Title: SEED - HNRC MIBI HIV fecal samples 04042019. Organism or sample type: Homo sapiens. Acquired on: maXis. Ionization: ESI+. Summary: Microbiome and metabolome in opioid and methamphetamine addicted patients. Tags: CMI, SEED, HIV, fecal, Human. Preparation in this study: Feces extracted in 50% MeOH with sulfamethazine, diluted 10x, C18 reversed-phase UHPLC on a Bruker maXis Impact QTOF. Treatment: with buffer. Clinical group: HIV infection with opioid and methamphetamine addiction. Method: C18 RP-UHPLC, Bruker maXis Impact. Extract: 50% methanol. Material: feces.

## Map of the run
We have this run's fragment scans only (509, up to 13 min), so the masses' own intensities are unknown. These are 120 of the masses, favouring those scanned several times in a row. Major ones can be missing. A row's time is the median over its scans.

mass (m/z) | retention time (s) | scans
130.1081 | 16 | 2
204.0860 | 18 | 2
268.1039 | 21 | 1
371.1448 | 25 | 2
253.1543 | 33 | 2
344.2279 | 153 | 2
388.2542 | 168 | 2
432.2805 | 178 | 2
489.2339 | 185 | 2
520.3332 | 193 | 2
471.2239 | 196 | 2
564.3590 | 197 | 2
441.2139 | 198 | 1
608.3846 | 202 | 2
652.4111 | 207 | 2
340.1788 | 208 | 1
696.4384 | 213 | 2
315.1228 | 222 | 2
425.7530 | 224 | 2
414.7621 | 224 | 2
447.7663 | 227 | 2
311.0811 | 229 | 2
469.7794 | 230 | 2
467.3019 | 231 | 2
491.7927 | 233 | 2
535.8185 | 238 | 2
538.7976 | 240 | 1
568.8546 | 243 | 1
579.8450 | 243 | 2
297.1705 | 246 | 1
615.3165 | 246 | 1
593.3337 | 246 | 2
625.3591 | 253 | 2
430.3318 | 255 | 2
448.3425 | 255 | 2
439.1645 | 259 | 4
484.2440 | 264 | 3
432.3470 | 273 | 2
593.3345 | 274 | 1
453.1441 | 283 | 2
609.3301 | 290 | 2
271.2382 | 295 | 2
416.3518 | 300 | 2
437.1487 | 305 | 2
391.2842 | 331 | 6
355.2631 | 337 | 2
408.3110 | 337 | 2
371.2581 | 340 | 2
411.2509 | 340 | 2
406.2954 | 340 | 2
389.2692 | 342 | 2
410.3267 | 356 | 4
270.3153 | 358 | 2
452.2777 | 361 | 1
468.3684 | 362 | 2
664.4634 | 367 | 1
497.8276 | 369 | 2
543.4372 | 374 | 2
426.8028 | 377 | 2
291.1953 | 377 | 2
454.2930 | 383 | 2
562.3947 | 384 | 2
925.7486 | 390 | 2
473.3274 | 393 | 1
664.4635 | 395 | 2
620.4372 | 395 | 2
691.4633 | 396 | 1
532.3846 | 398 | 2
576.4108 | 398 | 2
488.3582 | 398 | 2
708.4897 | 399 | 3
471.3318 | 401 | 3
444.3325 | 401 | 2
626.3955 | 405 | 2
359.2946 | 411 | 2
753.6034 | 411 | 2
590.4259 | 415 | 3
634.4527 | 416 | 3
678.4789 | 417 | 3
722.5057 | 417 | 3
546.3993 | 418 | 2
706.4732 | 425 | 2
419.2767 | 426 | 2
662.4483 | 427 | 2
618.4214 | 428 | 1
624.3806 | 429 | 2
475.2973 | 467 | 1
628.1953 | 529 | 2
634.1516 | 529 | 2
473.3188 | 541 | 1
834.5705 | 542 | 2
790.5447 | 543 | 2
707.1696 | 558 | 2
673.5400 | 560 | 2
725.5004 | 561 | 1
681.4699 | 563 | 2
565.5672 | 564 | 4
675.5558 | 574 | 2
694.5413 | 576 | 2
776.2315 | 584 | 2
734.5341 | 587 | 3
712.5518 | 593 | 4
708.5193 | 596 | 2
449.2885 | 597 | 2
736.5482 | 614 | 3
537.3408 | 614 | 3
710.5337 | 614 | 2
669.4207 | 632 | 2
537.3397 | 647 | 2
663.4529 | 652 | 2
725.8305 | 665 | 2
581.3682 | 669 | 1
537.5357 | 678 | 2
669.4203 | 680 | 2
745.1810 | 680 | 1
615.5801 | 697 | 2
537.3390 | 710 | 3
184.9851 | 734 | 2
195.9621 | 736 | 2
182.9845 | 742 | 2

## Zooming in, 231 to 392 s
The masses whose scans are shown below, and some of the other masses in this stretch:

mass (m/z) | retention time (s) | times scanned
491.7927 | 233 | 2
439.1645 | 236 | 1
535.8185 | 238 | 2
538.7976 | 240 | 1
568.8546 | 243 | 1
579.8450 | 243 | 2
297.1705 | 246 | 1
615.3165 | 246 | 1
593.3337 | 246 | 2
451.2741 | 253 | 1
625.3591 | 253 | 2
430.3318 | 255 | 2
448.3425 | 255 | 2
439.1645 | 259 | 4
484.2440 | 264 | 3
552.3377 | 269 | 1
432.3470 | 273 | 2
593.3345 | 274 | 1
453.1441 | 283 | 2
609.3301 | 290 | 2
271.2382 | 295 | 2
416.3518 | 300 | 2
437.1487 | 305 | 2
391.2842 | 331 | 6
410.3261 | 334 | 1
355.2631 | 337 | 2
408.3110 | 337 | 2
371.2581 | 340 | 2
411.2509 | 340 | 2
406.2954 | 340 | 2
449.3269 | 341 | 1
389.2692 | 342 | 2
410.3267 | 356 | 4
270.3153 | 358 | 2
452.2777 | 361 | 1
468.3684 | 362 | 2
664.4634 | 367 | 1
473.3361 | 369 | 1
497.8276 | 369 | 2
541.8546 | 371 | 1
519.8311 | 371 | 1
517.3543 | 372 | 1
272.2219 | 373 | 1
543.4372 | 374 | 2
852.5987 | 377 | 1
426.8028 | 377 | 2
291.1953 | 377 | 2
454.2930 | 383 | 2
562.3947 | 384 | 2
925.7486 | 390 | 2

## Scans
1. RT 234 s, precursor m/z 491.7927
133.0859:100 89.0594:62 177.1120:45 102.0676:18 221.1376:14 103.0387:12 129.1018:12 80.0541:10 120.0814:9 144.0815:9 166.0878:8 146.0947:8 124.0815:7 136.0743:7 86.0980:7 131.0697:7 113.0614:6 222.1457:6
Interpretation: Low-mass fragments fit 133.0859 C6H13O3+, 131.0697 C6H11O3+, 129.1018 C6H13N2O+, 103.0387 C4H7O3+, 89.0594 C4H9O2+. Often a marker: 133.0859 (polyethylene glycol unit), 89.0594 (polyethylene glycol unit); isomers are possible. Formula: undetermined. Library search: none.

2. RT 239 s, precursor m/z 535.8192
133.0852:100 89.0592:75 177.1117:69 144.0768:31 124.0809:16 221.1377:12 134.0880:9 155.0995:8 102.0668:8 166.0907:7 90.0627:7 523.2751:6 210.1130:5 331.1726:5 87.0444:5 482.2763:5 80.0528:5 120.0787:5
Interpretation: Low-mass fragments fit 144.0768 C5H10N3O2+, 133.0852 C6H13O3+, 89.0592 C4H9O2+, 87.0444 C4H7O2+. Often a marker: 133.0852 (polyethylene glycol unit), 89.0592 (polyethylene glycol unit); isomers are possible. Formula: undetermined. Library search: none.

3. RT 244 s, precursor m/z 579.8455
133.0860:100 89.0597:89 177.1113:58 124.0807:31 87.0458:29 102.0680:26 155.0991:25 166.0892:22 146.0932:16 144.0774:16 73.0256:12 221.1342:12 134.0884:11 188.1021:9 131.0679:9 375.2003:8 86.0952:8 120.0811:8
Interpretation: Low-mass fragments fit 133.0860 C6H13O3+, 120.0811 C8H10N+, 89.0597 C4H9O2+. Often a marker: 133.0860 (polyethylene glycol unit), 89.0597 (polyethylene glycol unit); isomers are possible. Formula: undetermined. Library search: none.

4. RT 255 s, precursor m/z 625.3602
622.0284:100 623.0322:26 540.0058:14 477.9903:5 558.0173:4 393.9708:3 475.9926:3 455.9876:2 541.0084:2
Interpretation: Ion formula C34H49N4O7+; adduct and structure open. This scan alone may not settle the call. Some main peaks are unassigned, so the spectrum may be mixed.

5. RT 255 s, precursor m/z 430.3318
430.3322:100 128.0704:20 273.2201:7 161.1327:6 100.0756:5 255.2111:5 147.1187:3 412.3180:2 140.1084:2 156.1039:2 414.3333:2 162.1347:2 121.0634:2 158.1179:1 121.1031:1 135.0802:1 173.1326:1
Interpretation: C27H44NO3+; most likely C27H43NO3 as [M+H]+. No structure assigned. Likely class: Steroids and steroid derivatives.
Peaks:
- 430.3322 C27H44NO3+ precursor
- 273.2201 C19H29O+
- 255.2111 C19H27+
- 173.1326 C13H17+
- 161.1327 C12H17+
- 158.1179 C8H16NO2+
- 135.0802 C9H11O+
- 128.0704 C6H10NO2+
- 100.0756 C5H10NO+

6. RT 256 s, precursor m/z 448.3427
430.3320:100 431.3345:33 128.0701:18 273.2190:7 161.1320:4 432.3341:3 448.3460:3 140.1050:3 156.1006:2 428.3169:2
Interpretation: Ion formula C27H46NO4+; adduct and structure open. Likely class: Steroids and steroid derivatives. This scan alone may not settle the call.
Peaks:
- 448.3460 C27H46NO4+ precursor
- 430.3320 C27H44NO3+
- 161.1320 C12H17+
- 128.0701 C6H10NO2+

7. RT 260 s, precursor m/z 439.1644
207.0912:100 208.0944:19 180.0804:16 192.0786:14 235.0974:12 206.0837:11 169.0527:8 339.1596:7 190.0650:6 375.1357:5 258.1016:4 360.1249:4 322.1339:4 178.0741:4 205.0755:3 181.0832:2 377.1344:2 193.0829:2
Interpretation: Tentatively CC(O)CCc1nc(Cl)c(CO)n1Cc1ccc(-c2ccccc2-c2nn[nH]n2)cc1 or a related isomer (C22H23ClN6O2, [M+H]+).
Possible structures for C22H23ClN6O2 [M+H]+ (probability):
- CC(O)CCc1nc(Cl)c(CO)n1Cc1ccc(-c2ccccc2-c2nn[nH]n2)cc1 41%
- CCCC(O)c1nc(Cl)c(CO)n1Cc1ccc(-c2ccccc2-c2nn[nH]n2)cc1 6%
- not listed 53%
Peaks:
- 339.1596 C22H19N4+
- 258.1016 C17H12N3+
- 235.0974 C14H11N4+
- 207.0912 C14H11N2+
- 206.0837 C14H10N2+•
- 192.0786 C8H15ClNO2+
- 190.0650 C14H8N+
- 180.0804 C13H10N+
- 169.0527 C8H10ClN2+

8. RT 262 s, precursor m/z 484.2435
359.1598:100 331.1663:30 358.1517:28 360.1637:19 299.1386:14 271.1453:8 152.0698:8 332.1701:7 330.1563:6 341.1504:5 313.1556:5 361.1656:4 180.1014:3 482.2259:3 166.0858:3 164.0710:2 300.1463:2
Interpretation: Ion formula C26H34N3O6+; adduct and structure open. Likely class: Tetrapyrroles and derivatives.
Peaks:
- 359.1598 C19H23N2O5+
- 358.1517 C19H22N2O5+•
- 331.1663 C21H21N3O+•
- 299.1386 C17H19N2O3+
- 152.0698 C8H10NO2+

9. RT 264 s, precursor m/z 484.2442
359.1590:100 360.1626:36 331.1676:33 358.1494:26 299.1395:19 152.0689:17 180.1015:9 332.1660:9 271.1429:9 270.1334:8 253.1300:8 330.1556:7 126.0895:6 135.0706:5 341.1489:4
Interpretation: Ion formula C26H34N3O6+; adduct and structure open. Likely class: Tetrapyrroles and derivatives. This scan alone may not settle the call.
Peaks:
- 359.1590 C19H23N2O5+
- 341.1489 C19H21N2O4+
- 331.1676 C23H23O2+
- 271.1429 C16H19N2O2+
- 270.1334 C13H20NO5+
- 180.1015 C10H14NO2+

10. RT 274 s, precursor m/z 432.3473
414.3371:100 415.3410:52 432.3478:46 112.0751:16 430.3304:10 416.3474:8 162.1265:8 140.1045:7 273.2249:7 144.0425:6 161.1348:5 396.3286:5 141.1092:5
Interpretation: Ion formula C27H46NO3+; adduct and structure open. This scan alone may not settle the call.
Peaks:
- 432.3478 C27H46NO3+ precursor
- 414.3371 C27H44NO2+
- 162.1265 C11H16N+
- 112.0751 C6H10NO+

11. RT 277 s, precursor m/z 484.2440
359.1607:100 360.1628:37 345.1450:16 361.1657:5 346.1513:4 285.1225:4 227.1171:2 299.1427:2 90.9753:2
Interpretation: Tentative composition C26H34N3O6+. This scan alone may not settle the call.

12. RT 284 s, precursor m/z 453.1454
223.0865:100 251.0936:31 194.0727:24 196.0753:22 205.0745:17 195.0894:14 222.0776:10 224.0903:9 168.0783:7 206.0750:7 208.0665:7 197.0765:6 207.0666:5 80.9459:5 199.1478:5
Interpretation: C22H22ClN6O3+; most likely C22H21ClN6O3 as [M+H]+. No structure assigned. Likely class: Benzene and substituted derivatives.
Possible structures for C22H21ClN6O3 [M+H]+ (probability):
- CCCCc1nc(Cl)c(C(=O)O)n1Cc1ccc(-c2ccccc2-c2nn[nH]n2)c(O)c1 (in silico) 9%
- CCCCc1nc(Cl)c(C(=O)O)n1Cc1ccc(-c2ccc(O)cc2-c2nn[nH]n2)cc1 8%
- CCCCc1nc(Cl)c(C(=O)O)n1Cc1ccc(-c2cc(O)ccc2-c2nn[nH]n2)cc1 (in silico) 4%
- not listed 79%
Peaks:
- 251.0936 C13H16ClN2O+
- 223.0865 C14H11N2O+
- 222.0776 C12H8N5+
- 207.0666 C12H7N4+
- 199.1478 C15H19+
- 196.0753 C13H10NO+
- 194.0727 C11H13ClN+

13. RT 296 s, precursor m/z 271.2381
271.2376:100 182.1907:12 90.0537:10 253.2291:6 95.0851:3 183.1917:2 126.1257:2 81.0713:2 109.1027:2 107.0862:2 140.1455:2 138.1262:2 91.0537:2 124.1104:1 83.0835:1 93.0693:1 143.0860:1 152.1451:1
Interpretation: Tentative composition C15H31N2O2+. This scan alone may not settle the call.

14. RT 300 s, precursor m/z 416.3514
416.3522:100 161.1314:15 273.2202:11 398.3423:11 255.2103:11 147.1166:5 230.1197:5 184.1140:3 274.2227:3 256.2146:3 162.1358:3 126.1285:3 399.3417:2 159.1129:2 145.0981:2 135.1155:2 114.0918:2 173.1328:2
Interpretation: [M+H]+ of C27H45NO2, probably Tomatidine, CC1CCC2(NC1)OC1CC3C4CCC5CC(O)CCC5(C)C4CCC3(C)C1C2C.
Possible structures for C27H45NO2 [M+H]+ (probability):
- Tomatidine, CC1CCC2(NC1)OC1CC3C4CCC5CC(O)CCC5(C)C4CCC3(C)C1C2C 88%
- not listed 12%
Peaks:
- 416.3522 C27H46NO2+ precursor
- 273.2202 C19H29O+
- 255.2103 C19H27+
- 173.1328 C13H17+
- 161.1314 C12H17+
- 147.1166 C11H15+
- 135.1155 C10H15+
- 114.0918 C6H12NO+

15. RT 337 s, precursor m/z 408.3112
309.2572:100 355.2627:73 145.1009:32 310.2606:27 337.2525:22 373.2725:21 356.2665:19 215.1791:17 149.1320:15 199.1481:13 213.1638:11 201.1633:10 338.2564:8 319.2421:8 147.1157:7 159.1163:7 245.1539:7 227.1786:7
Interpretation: [M+NH4]+ of C24H38O4; best candidate, uncertain: 12-Ketolithocholic acid, CC(CCC(=O)O)C1CCC2C3CCC4CC(O)CCC4(C)C3CC(=O)C12C. Likely class: Steroids and steroid derivatives.
Possible structures for C24H38O4 [M+NH4]+ (probability):
- 12-Ketolithocholic acid, CC(CCC(=O)O)C1CCC2C3CCC4CC(O)CCC4(C)C3CC(=O)C12C 57%
- 7beta-Hydroxy-12-oxo-5beta-cholan-24-oic Acid, CC(CCC(=O)O)C1CCC2C3C(O)CC4CCCCC4(C)C3CC(=O)C12C 7%
- 3a,7k-chenodeoxy-cholic-acid, CC(CCC(=O)O)C1CCC2C3C(=O)CC4CC(O)CCC4(C)C3CCC12C 6%
- not listed 30%
Peaks:
- 373.2725 C24H37O3+
- 355.2627 C24H35O2+
- 337.2525 C24H33O+
- 319.2421 C24H31+
- 309.2572 C23H33+
- 215.1791 C16H23+
- 213.1638 C16H21+
- 201.1633 C15H21+
- 199.1481 C15H19+
- 159.1163 C12H15+
- 149.1320 C11H17+
- 147.1157 C11H15+
- 145.1009 C11H13+

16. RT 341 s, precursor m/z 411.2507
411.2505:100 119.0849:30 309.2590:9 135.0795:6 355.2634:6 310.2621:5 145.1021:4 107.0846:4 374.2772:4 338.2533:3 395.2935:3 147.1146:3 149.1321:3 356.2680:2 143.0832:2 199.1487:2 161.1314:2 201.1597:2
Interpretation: [M+Na]+ of C24H36O4; best candidate, uncertain: 3,12-Diketocholanic acid, CC(CCC(=O)O)C1CCC2C3CCC4CC(=O)CCC4(C)C3CC(=O)C12C.
Possible structures for C24H36O4 [M+Na]+ (probability):
- 3,12-Diketocholanic acid, CC(CCC(=O)O)C1CCC2C3CCC4CC(=O)CCC4(C)C3CC(=O)C12C 54%
- 3,7-Diketocholanic acid, CC(CCC(=O)O)C1CCC2C3C(=O)CC4CC(=O)CCC4(C)C3CCC12C 11%
- 3,6-Diketocholanic acid, CC(CCC(=O)O)C1CCC2C3CC(=O)C4CC(=O)CCC4(C)C3CCC12C 9%
- not listed 26%
Peaks:
- 411.2505 C24H36NaO4+ precursor
- 161.1314 C12H17+
- 149.1321 C11H17+
- 135.0795 C9H11O+
- 119.0849 C9H11+
- 107.0846 C8H11+

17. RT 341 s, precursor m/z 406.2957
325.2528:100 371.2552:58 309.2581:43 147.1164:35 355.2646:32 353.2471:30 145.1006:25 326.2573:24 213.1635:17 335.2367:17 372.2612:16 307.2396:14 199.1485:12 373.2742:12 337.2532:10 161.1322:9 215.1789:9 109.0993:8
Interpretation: Appears at about the same time as scan 16, and the two masses fit one molecule, C24H36O4, as [M+Na]+ there and [M+NH4]+ here. So this ion is probably C24H40NO4+.
Possible structures (probability):
- 3,12-Diketocholanic acid, CC(CCC(=O)O)C1CCC2C3CCC4CC(=O)CCC4(C)C3CC(=O)C12C as [M+NH4]+ 49%
- CC(CCC(N)=O)C1CCC2C3C(O)CC4CC(O)CCC4(C)C3CC(=O)C12C as [M+H]+ 4%
- 7,12-Dioxo-5beta-cholan-24-oic acid, CC(CCC(=O)O)C1CCC2C3C(=O)CC4CCCCC4(C)C3CC(=O)C12C as [M+NH4]+ 3%
- not listed 44%
Peaks:
- 353.2471 C24H33O2+
- 335.2367 C24H31O+
- 325.2528 C23H33O+
- 309.2581 C23H33+
- 215.1789 C16H23+
- 213.1635 C16H21+
- 199.1485 C15H19+
- 161.1322 C12H17+
- 147.1164 C11H15+
- 145.1006 C11H13+

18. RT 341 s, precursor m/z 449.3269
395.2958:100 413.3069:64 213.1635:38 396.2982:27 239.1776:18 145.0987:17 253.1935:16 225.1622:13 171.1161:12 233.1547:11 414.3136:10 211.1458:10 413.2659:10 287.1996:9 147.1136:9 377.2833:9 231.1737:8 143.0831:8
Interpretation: Tentative composition C27H45O5+. Another ion of the same compound would help confirm this.

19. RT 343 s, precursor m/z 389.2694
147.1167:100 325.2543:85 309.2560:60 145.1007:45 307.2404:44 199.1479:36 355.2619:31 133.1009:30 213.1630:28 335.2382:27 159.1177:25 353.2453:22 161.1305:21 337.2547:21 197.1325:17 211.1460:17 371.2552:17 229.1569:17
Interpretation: Elutes with scan 16, and together they fit one molecule, C24H36O4, as [M+Na]+ there and [M+H]+ here. [M+H]+ of C24H36O4; best candidate, uncertain: 3,12-Diketocholanic acid, CC(CCC(=O)O)C1CCC2C3CCC4CC(=O)CCC4(C)C3CC(=O)C12C. Likely class: Steroids and steroid derivatives.
Possible structures for C24H36O4 [M+H]+ (probability):
- 3,12-Diketocholanic acid, CC(CCC(=O)O)C1CCC2C3CCC4CC(=O)CCC4(C)C3CC(=O)C12C 66%
- 7,12-Dioxo-5beta-cholan-24-oic acid, CC(CCC(=O)O)C1CCC2C3C(=O)CC4CCCCC4(C)C3CC(=O)C12C 3%
- not listed 31%
Peaks:
- 309.2560 C23H33+
- 307.2404 C23H31+
- 213.1630 C16H21+
- 199.1479 C15H19+
- 197.1325 C15H17+
- 147.1167 C11H15+
- 145.1007 C11H13+
- 133.1009 C10H13+

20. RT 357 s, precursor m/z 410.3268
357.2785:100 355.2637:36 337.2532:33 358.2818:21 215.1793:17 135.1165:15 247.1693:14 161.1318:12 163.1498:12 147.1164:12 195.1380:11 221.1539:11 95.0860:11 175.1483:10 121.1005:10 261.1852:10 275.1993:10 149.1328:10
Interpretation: Likely Deoxycholic acid, CC(CCC(=O)O)C1CCC2C3CCC4CC(O)CCC4(C)C3CC(O)C12C or a close isomer (C24H40O4, [M+NH4]+). Likely class: Steroids and steroid derivatives.
Possible structures for C24H40O4 [M+NH4]+ (probability):
- Deoxycholic acid, CC(CCC(=O)O)C1CCC2C3CCC4CC(O)CCC4(C)C3CC(O)C12C 15%
- Hyodeoxycholic acid, CC(CCC(=O)O)C1CCC2C3CC(O)C4CC(O)CCC4(C)C3CCC12C 11%
- ChenoDeoxyCholic acid, CC(CCC(=O)O)C1CCC2C3C(O)CC4CC(O)CCC4(C)C3CCC12C 7%
- CC1CCC2(C)C(C1)CC(O)C1C3CCC(C(C)CCC(=O)O)C3C(O)CC12 6%
- CC(CCC(=O)O)C1CCC2C3CCC4CC(O)CCC4(C)C3C(O)CC12C 4%
- not listed 57%
Peaks:
- 357.2785 C24H37O2+
- 221.1539 C14H21O2+
- 215.1793 C16H23+
- 195.1380 C12H19O2+
- 175.1483 C13H19+
- 161.1318 C12H17+
- 149.1328 C11H17+
- 147.1164 C11H15+
- 135.1165 C10H15+
- 121.1005 C9H13+
- 95.0860 C7H11+

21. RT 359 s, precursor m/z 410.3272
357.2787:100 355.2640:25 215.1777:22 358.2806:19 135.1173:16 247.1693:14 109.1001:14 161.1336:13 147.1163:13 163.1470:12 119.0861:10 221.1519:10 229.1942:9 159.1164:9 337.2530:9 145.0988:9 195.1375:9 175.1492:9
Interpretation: C24H44NO4+; most likely C24H40O4 as [M+NH4]+. No structure assigned. Likely class: Steroids and steroid derivatives.
Possible structures for C24H40O4 [M+NH4]+ (probability):
- Hyodeoxycholic acid, CC(CCC(=O)O)C1CCC2C3CC(O)C4CC(O)CCC4(C)C3CCC12C 7%
- Deoxycholic acid, CC(CCC(=O)O)C1CCC2C3CCC4CC(O)CCC4(C)C3CC(O)C12C 5%
- not listed 88%
Peaks:
- 357.2787 C24H37O2+
- 195.1375 C12H19O2+
- 163.1470 C12H19+
- 159.1164 C12H15+
- 147.1163 C11H15+
- 135.1173 C10H15+
- 119.0861 C9H11+
- 109.1001 C8H13+

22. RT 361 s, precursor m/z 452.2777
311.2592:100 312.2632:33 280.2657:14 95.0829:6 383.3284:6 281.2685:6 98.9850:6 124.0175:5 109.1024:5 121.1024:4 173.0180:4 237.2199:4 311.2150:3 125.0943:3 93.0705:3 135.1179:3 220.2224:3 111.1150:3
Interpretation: lysophosphatidylethanolamine; LPE 16:1; C21H42NO7P; [M+H]+.

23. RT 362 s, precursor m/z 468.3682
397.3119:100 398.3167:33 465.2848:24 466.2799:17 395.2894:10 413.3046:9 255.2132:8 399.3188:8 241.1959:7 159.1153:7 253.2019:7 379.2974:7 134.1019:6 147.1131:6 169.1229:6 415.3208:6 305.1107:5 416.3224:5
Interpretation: C27H50NO5+; most likely C27H46O5 as [M+NH4]+. No structure assigned.

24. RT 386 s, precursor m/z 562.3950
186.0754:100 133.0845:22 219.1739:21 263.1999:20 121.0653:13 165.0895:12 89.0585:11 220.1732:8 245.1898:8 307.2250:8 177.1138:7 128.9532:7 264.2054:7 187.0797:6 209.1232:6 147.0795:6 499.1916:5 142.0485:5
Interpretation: Tentative composition C29H56NO9+.
Peaks:
- 307.2250 C19H31O3+
- 263.1999 C17H27O2+
- 245.1898 C17H25O+
- 219.1739 C15H23O+
- 186.0754 C8H12NO4+
- 147.0795 C10H11O+
- 121.0653 C8H9O+
- 89.0585 C4H9O2+

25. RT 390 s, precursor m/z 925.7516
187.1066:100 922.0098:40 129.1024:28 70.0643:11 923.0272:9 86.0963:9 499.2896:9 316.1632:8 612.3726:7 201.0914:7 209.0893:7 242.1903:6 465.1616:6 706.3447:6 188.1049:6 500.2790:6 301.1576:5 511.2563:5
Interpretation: Low-mass fragments fit 129.1024 C6H13N2O+, 86.0963 C5H12N+. Formula: undetermined. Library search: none.

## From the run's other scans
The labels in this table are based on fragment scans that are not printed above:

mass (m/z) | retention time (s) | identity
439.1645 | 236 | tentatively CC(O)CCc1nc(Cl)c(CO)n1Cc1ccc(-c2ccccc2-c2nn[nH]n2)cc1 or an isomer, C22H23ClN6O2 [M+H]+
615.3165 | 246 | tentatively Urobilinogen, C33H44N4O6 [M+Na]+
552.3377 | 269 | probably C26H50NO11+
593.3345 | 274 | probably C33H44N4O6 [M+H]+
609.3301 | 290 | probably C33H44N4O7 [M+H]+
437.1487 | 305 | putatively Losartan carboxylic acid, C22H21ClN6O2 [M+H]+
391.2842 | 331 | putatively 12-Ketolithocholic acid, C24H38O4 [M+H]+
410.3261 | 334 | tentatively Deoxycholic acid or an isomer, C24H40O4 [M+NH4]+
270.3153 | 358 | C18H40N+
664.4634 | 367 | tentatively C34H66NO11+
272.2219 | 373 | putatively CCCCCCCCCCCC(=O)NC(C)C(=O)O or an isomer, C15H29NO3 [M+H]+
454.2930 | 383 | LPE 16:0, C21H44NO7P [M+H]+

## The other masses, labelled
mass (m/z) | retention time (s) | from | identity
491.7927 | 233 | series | probably an ethoxylated polymer, one of a series 44.026 Da apart in neutral mass
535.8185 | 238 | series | probably an ethoxylated polymer, one of a series 44.026 Da apart in neutral mass
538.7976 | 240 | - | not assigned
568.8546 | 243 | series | probably an ethoxylated polymer, one of a series 44.026 Da apart in neutral mass
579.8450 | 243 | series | probably an ethoxylated polymer, one of a series 44.026 Da apart in neutral mass
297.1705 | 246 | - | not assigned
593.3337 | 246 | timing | probably [M+H]+ of the molecule that gives 615.3165 (tentatively Urobilinogen)
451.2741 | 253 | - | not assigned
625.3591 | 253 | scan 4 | probably C34H49N4O7+ (the spectrum may be mixed)
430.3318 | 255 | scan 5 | probably C27H43NO3 [M+H]+
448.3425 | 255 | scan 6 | probably C27H46NO4+
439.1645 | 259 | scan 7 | tentatively CC(O)CCc1nc(Cl)c(CO)n1Cc1ccc(-c2ccccc2-c2nn[nH]n2)cc1 or an isomer, C22H23ClN6O2 [M+H]+
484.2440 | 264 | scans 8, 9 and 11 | C26H34N3O6+
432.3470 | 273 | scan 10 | probably C27H46NO3+
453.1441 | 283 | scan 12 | probably C22H21ClN6O3 [M+H]+
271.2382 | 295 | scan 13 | tentatively C15H31N2O2+
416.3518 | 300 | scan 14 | likely Tomatidine, C27H45NO2 [M+H]+
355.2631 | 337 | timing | probably [M+H-2H2O]+ of the molecule that gives 408.3110 (tentatively 12-Ketolithocholic acid)
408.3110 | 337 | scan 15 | tentatively 12-Ketolithocholic acid, C24H38O4 [M+NH4]+
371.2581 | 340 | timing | probably [M+H-H2O]+ of the molecule that gives 389.2692 (tentatively 3,12-Diketocholanic acid)
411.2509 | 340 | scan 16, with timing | probably [M+Na]+ of the molecule that gives 389.2692 (tentatively 3,12-Diketocholanic acid)
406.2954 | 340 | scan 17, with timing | probably [M+NH4]+ of the molecule that gives 389.2692 (tentatively 3,12-Diketocholanic acid)
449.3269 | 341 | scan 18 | tentatively C27H45O5+
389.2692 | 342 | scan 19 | tentatively 3,12-Diketocholanic acid, C24H36O4 [M+H]+
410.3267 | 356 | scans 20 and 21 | likely Deoxycholic acid or an isomer, C24H40O4 [M+NH4]+
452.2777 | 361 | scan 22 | LPE 16:1, C21H42NO7P [M+H]+
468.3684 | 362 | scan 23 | probably C27H46O5 [M+NH4]+
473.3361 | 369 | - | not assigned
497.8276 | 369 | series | probably an ethoxylated polymer, one of a series 44.026 Da apart in neutral mass
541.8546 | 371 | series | probably an ethoxylated polymer, one of a series 44.026 Da apart in neutral mass
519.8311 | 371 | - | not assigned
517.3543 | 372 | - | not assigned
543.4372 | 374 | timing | probably [2M+H]+ of the molecule that gives 272.2219 (putatively CCCCCCCCCCCC(=O)NC(C)C(=O)O or an isomer)
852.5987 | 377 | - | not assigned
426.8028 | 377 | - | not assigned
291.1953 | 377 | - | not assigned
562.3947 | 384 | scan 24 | tentatively C29H56NO9+
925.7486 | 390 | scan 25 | not assigned

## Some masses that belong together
- At 246 s, 2 masses probably come from one molecule, tentatively Urobilinogen (C33H44N4O6): 615.3165 [M+Na]+ and 593.3337 [M+H]+.
- At 337 s, 2 masses probably come from one molecule, tentatively 12-Ketolithocholic acid (C24H38O4): 408.3110 [M+NH4]+ and 355.2631 [M+H-2H2O]+.
- At 342 s, 4 masses probably come from one molecule, tentatively 3,12-Diketocholanic acid (C24H36O4): 389.2692 [M+H]+, 411.2509 [M+Na]+, 406.2954 [M+NH4]+ and 371.2581 [M+H-H2O]+.
- At 373 s, 2 masses probably come from one molecule, putatively CCCCCCCCCCCC(=O)NC(C)C(=O)O or an isomer (C15H29NO3): 272.2219 [M+H]+ and 543.4372 [2M+H]+.